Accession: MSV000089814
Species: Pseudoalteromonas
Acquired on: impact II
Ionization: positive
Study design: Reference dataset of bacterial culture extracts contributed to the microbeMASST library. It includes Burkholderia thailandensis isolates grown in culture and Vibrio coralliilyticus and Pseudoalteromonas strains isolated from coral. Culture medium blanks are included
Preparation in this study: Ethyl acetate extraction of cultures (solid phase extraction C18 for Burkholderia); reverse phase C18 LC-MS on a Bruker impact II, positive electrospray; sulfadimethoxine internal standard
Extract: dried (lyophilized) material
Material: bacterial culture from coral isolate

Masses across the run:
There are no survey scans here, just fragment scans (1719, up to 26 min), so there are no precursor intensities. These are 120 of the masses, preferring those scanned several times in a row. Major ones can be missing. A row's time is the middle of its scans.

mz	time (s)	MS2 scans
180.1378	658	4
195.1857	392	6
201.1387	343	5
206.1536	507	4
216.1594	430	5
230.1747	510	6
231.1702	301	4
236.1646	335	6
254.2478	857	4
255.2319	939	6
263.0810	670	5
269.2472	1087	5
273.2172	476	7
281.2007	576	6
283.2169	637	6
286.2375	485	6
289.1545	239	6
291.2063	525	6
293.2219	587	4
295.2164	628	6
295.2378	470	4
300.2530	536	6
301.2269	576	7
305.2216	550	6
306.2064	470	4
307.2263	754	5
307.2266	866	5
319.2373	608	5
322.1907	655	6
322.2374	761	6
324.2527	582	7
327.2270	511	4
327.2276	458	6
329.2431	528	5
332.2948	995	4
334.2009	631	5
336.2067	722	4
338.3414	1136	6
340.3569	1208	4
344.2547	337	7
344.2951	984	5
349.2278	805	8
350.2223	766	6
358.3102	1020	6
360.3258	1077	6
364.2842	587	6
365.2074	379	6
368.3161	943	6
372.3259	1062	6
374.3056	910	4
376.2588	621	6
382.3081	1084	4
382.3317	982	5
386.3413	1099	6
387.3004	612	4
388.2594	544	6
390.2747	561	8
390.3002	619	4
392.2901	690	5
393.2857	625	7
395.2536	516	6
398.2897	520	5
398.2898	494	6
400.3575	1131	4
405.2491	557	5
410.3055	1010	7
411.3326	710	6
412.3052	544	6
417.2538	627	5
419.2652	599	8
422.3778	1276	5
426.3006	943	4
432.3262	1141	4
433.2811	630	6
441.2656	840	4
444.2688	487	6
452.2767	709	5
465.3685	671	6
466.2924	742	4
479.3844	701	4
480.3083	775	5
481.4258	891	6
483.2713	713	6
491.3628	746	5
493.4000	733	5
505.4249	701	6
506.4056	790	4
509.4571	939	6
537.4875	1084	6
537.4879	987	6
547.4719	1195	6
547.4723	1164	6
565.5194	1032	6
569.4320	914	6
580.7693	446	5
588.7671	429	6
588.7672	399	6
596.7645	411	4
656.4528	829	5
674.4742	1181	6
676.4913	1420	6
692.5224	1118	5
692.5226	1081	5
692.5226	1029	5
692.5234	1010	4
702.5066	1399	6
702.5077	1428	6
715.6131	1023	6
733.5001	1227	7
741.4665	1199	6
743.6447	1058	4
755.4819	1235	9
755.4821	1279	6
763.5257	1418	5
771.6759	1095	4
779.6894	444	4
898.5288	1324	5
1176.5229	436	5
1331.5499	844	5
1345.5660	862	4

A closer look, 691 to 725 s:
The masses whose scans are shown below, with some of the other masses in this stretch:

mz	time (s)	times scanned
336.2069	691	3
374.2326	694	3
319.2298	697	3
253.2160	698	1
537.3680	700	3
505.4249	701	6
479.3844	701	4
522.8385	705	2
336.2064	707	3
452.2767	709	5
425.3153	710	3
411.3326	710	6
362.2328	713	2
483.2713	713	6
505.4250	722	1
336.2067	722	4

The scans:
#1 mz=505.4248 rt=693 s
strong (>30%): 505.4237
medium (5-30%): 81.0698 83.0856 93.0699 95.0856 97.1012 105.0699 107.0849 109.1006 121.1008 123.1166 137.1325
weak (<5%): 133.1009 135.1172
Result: The ion is C32H57O4+. Estimated probability 0.99.
Fragment ions:
81.0698 C6H9+
83.0856 C6H11+
93.0699 C7H9+
95.0856 C7H11+
97.1012 C7H13+
105.0699 C8H9+
107.0849 C8H11+
109.1006 C8H13+
121.1008 C9H13+
123.1166 C9H15+
133.1009 C10H13+
135.1172 C10H15+
137.1325 C10H17+
505.4237 C32H57O4+ (precursor)

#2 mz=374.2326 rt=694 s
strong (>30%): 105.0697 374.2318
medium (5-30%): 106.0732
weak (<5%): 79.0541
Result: Ion C22H32NO4+; neutral C22H28O4, RDBE 9; structure open.
Fragment ions:
79.0541 C6H7+
105.0697 C8H9+
374.2318 C22H32NO4+ (precursor)

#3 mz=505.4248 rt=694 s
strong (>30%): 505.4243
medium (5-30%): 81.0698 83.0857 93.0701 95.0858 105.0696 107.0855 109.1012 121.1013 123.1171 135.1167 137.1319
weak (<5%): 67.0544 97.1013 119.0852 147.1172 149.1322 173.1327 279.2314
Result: The ion is C32H57O4+. Estimated probability 0.99.
Fragment ions:
67.0544 C5H7+
81.0698 C6H9+
83.0857 C6H11+
93.0701 C7H9+
95.0858 C7H11+
97.1013 C7H13+
105.0696 C8H9+
107.0855 C8H11+
109.1012 C8H13+
119.0852 C9H11+
121.1013 C9H13+
123.1171 C9H15+
135.1167 C10H15+
137.1319 C10H17+
147.1172 C11H15+
149.1322 C11H17+
173.1327 C13H17+
279.2314 C18H31O2+
505.4243 C32H57O4+ (precursor)

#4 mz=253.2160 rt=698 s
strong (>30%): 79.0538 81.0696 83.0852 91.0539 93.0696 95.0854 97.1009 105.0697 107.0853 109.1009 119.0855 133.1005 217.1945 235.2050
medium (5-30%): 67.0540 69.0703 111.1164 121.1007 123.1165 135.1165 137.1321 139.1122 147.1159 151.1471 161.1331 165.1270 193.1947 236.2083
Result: The ion is C16H29O2+. Estimated probability 1.00. Class: Fatty Acyls.
Fragment ions:
67.0540 C5H7+
69.0703 C5H9+
79.0538 C6H7+
81.0696 C6H9+
83.0852 C6H11+
91.0539 C7H7+
93.0696 C7H9+
95.0854 C7H11+
97.1009 C7H13+
105.0697 C8H9+
107.0853 C8H11+
109.1009 C8H13+
111.1164 C8H15+
119.0855 C9H11+
121.1007 C9H13+
123.1165 C9H15+
133.1005 C10H13+
135.1165 C10H15+
137.1321 C10H17+
139.1122 C9H15O+
151.1471 C11H19+
165.1270 C11H17O+
193.1947 C14H25+
217.1945 C16H25+
235.2050 C16H27O+

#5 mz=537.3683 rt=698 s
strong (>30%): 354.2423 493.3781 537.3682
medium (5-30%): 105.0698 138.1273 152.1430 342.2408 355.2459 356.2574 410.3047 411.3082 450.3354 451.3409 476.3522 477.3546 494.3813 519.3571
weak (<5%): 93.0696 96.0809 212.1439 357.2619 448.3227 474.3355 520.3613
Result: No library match. Ranked ion formulas (unconfirmed): C26H54N2O7P+, score 0.11. Neutral losses: H2O to 519.3571, CO2 to 493.3781. Small ions: 152.1430 C10H18N+, 138.1273 C9H16N+, 105.0698 C8H9+, 96.0809 C6H10N+, 93.0696 C7H9+.

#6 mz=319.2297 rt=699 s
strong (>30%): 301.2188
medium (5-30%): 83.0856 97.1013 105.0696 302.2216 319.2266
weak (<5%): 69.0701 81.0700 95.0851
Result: Likely formula C17H34O3S ([M+H]+, ion C17H35O3S+). Estimated probability 0.82. Class: Fatty Acyls.
Fragment ions:
69.0701 C5H9+
81.0700 C6H9+
83.0856 C6H11+
95.0851 C7H11+
97.1013 C7H13+
105.0696 C8H9+
301.2188 C17H33O2S+
319.2266 C17H35O3S+ (precursor)

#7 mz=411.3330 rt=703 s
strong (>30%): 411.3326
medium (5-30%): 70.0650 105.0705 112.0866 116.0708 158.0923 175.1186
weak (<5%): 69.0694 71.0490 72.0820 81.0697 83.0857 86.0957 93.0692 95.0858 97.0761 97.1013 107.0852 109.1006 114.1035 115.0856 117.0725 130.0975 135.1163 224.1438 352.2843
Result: [M+H]+ of C22H42N4O3. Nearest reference: FA 16:1 amide of arginine; the fit is partial.
Fragment ions:
69.0694 C5H9+
70.0650 C4H8N+
71.0490 C4H7O+
81.0697 C6H9+
83.0857 C6H11+
93.0692 C7H9+
95.0858 C7H11+
97.0761 C5H9N2+
97.1013 C7H13+
107.0852 C8H11+
109.1006 C8H13+
112.0866 C5H10N3+
114.1035 C5H12N3+
115.0856 C5H11N2O+
116.0708 C5H10NO2+
130.0975 C5H12N3O+
135.1163 C10H15+
158.0923 C6H12N3O2+
175.1186 C6H15N4O2+
352.2843 C21H38NO3+
411.3326 C22H43N4O3+ (precursor)

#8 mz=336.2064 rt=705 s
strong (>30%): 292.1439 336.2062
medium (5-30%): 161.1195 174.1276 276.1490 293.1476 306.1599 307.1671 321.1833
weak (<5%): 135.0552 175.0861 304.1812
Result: [M+H]+ of C21H25N3O; a weak lead is CCc1[nH]c(C=C2N=C(c3ccc[nH]3)C=C2OC)c2c1CCCC2C or something close to it. Estimated probability 0.51. Class: Pyrroles.
Fragment ions:
135.0552 C7H7N2O+
161.1195 C11H15N+•
174.1276 C12H16N+
175.0861 C10H11N2O+
276.1490 C18H18N3+
292.1439 C18H18N3O+
304.1812 C20H22N3+
306.1599 C19H20N3O+
307.1671 C19H21N3O+•
321.1833 C20H23N3O+•
336.2062 C21H26N3O+ (precursor)
Candidates for C21H25N3O [M+H]+, with the chance of each:
CCc1[nH]c(C=C2N=C(c3ccc[nH]3)C=C2OC)c2c1CCCC2C, p=17%
CCC1CCCc2c(C)[nH]c(C=c3[nH]c(=C4C=CC=N4)cc3OC)c21 (in silico), p=12%
something else, p=71%

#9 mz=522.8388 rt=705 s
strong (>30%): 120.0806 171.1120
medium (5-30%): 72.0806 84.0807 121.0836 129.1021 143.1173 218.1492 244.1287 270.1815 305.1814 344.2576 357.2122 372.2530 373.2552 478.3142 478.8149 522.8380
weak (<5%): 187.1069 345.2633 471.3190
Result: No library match. No formula scored well. Small ions: 120.0806 C8H10N+, 84.0807 C5H10N+, 72.0806 C4H10N+. Possible markers: 120.0806 (phenylalanine immonium).

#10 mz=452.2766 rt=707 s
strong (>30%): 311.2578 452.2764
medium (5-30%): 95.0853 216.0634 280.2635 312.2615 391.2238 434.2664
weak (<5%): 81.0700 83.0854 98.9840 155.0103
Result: lysophosphatidylethanolamine; LPE 16:1; C21H42NO7P; [M+H]+.
Fragment ions:
81.0700 C6H9+
83.0854 C6H11+
95.0853 C7H11+
98.9840 H4O4P+
155.0103 C3H8O5P+
216.0634 C5H15NO6P+
280.2635 C18H34NO+
311.2578 C19H35O3+
391.2238 C19H36O6P+
434.2664 C21H41NO6P+
452.2764 C21H43NO7P+ (precursor)

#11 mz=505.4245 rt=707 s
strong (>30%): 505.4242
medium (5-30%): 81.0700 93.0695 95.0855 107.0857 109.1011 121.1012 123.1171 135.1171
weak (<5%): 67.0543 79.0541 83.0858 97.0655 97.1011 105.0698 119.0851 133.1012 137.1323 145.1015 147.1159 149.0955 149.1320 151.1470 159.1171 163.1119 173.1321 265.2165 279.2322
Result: The ion is C32H57O4+. Estimated probability 0.99.
Fragment ions:
67.0543 C5H7+
79.0541 C6H7+
81.0700 C6H9+
83.0858 C6H11+
93.0695 C7H9+
95.0855 C7H11+
97.0655 C6H9O+
97.1011 C7H13+
105.0698 C8H9+
107.0857 C8H11+
109.1011 C8H13+
119.0851 C9H11+
121.1012 C9H13+
123.1171 C9H15+
133.1012 C10H13+
135.1171 C10H15+
137.1323 C10H17+
145.1015 C11H13+
147.1159 C11H15+
149.0955 C10H13O+
149.1320 C11H17+
159.1171 C12H15+
163.1119 C11H15O+
173.1321 C13H17+
265.2165 C17H29O2+
279.2322 C18H31O2+
505.4242 C32H57O4+ (precursor)

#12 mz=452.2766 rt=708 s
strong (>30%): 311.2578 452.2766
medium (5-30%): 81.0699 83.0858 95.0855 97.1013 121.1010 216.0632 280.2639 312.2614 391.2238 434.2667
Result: [M+H]+ of LPE 16:1, C21H42NO7P (rule-based lipid annotation). Double-bond position and branching are not determined.
Fragment ions:
81.0699 C6H9+
83.0858 C6H11+
95.0855 C7H11+
97.1013 C7H13+
121.1010 C9H13+
216.0632 C5H15NO6P+
280.2639 C18H34NO+
311.2578 C19H35O3+
391.2238 C19H36O6P+
434.2667 C21H41NO6P+
452.2766 C21H43NO7P+ (precursor)

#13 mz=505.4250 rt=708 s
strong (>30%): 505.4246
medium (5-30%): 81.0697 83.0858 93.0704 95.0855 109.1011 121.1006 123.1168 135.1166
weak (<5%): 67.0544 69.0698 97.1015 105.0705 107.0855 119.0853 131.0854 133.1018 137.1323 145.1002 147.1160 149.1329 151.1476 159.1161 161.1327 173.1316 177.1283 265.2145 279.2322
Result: Level 3: related to the [M+H]+ ion of Protopanaxatriol, CC(C)=CCCC(C)(O)C1CCC2(C)C1C(O)CC1C3(C)CCC(O)C(C)(C)C3C(O)CC12C, with +C2H4 (+28.0313 Da). 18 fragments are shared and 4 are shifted. Formula C32H56O4, [M+H]+. The link is tentative.
Fragment ions:
67.0544 C5H7+
69.0698 C5H9+
81.0697 C6H9+
83.0858 C6H11+
93.0704 C7H9+
95.0855 C7H11+
97.1015 C7H13+
105.0705 C8H9+
107.0855 C8H11+
109.1011 C8H13+
119.0853 C9H11+
121.1006 C9H13+
123.1168 C9H15+
131.0854 C10H11+
133.1018 C10H13+
135.1166 C10H15+
137.1323 C10H17+
145.1002 C11H13+
147.1160 C11H15+
149.1329 C11H17+
151.1476 C11H19+
159.1161 C12H15+
161.1327 C12H17+
173.1316 C13H17+
505.4246 C32H57O4+ (precursor)

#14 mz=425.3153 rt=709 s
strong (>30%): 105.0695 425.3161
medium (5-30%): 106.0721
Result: The ion is C27H41N2O2+. Estimated probability 0.93.
Fragment ions:
105.0695 C8H9+
425.3161 C27H41N2O2+ (precursor)

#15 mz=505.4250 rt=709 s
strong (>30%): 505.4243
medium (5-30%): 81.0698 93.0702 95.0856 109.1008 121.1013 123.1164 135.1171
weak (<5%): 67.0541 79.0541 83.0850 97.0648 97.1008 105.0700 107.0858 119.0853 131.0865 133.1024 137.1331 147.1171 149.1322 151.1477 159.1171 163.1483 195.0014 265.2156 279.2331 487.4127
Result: The ion is C32H57O4+. Estimated probability 0.99.
Fragment ions:
67.0541 C5H7+
79.0541 C6H7+
81.0698 C6H9+
83.0850 C6H11+
93.0702 C7H9+
95.0856 C7H11+
97.0648 C6H9O+
97.1008 C7H13+
105.0700 C8H9+
107.0858 C8H11+
109.1008 C8H13+
119.0853 C9H11+
121.1013 C9H13+
123.1164 C9H15+
131.0865 C10H11+
135.1171 C10H15+
137.1331 C10H17+
147.1171 C11H15+
149.1322 C11H17+
151.1477 C11H19+
159.1171 C12H15+
163.1483 C12H19+
265.2156 C17H29O2+
279.2331 C18H31O2+
487.4127 C32H55O3+
505.4243 C32H57O4+ (precursor)

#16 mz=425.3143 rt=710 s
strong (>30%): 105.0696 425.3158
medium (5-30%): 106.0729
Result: The ion is C27H41N2O2+. Estimated probability 0.93.
Fragment ions:
105.0696 C8H9+
425.3158 C27H41N2O2+ (precursor)

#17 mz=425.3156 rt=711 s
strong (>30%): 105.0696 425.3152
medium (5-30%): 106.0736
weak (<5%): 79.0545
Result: The ion is C27H41N2O2+. Estimated probability 0.93.
Fragment ions:
79.0545 C6H7+
105.0696 C8H9+
425.3152 C27H41N2O2+ (precursor)

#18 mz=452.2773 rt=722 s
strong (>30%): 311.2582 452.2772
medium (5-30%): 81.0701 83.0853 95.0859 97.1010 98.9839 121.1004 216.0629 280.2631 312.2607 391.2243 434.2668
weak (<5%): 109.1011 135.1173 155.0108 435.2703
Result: Fragments are those of a lysophosphatidylethanolamine. Mass fits LPE 16:1, C21H42NO7P, as [M+H]+.
Fragment ions:
81.0701 C6H9+
83.0853 C6H11+
95.0859 C7H11+
97.1010 C7H13+
98.9839 H4O4P+
109.1011 C8H13+
121.1004 C9H13+
135.1173 C10H15+
155.0108 C3H8O5P+
216.0629 C5H15NO6P+
280.2631 C18H34NO+
311.2582 C19H35O3+
391.2243 C19H36O6P+
434.2668 C21H41NO6P+
452.2772 C21H43NO7P+ (precursor)

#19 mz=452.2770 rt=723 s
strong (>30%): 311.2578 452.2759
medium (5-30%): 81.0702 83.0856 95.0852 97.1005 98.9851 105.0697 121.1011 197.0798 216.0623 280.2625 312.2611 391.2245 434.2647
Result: Level 3: LPE 16:1 | C21H42NO7P | [M+H]+.
Fragment ions:
81.0702 C6H9+
83.0856 C6H11+
95.0852 C7H11+
97.1005 C7H13+
98.9851 H4O4P+
105.0697 C8H9+
121.1011 C9H13+
197.0798 C10H13O4+
216.0623 C5H15NO6P+
280.2625 C18H34NO+
311.2578 C19H35O3+
391.2245 C19H36O6P+
434.2647 C21H41NO6P+
452.2759 C21H43NO7P+ (precursor)

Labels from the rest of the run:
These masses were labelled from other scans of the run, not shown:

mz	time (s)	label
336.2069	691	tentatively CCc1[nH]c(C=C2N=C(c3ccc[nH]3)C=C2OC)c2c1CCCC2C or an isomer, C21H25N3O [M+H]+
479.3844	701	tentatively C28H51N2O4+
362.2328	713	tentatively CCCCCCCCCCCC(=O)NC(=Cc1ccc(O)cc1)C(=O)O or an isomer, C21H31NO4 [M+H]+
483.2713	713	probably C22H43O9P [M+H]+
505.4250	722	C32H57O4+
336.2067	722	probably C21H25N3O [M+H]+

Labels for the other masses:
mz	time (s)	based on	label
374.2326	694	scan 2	C22H32NO4+
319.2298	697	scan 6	probably C17H34O3S [M+H]+
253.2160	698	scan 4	C16H29O2+
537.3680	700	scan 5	unassigned
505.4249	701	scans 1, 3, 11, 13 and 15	probably C32H56O4 [M+H]+
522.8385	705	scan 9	unassigned
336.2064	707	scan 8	tentatively CCc1[nH]c(C=C2N=C(c3ccc[nH]3)C=C2OC)c2c1CCCC2C or an isomer, C21H25N3O [M+H]+
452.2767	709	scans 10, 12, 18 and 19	LPE 16:1, C21H42NO7P [M+H]+
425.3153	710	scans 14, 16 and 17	C27H41N2O2+
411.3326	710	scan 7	tentatively FA 16:1 amide of arginine or an isomer, C22H42N4O3 [M+H]+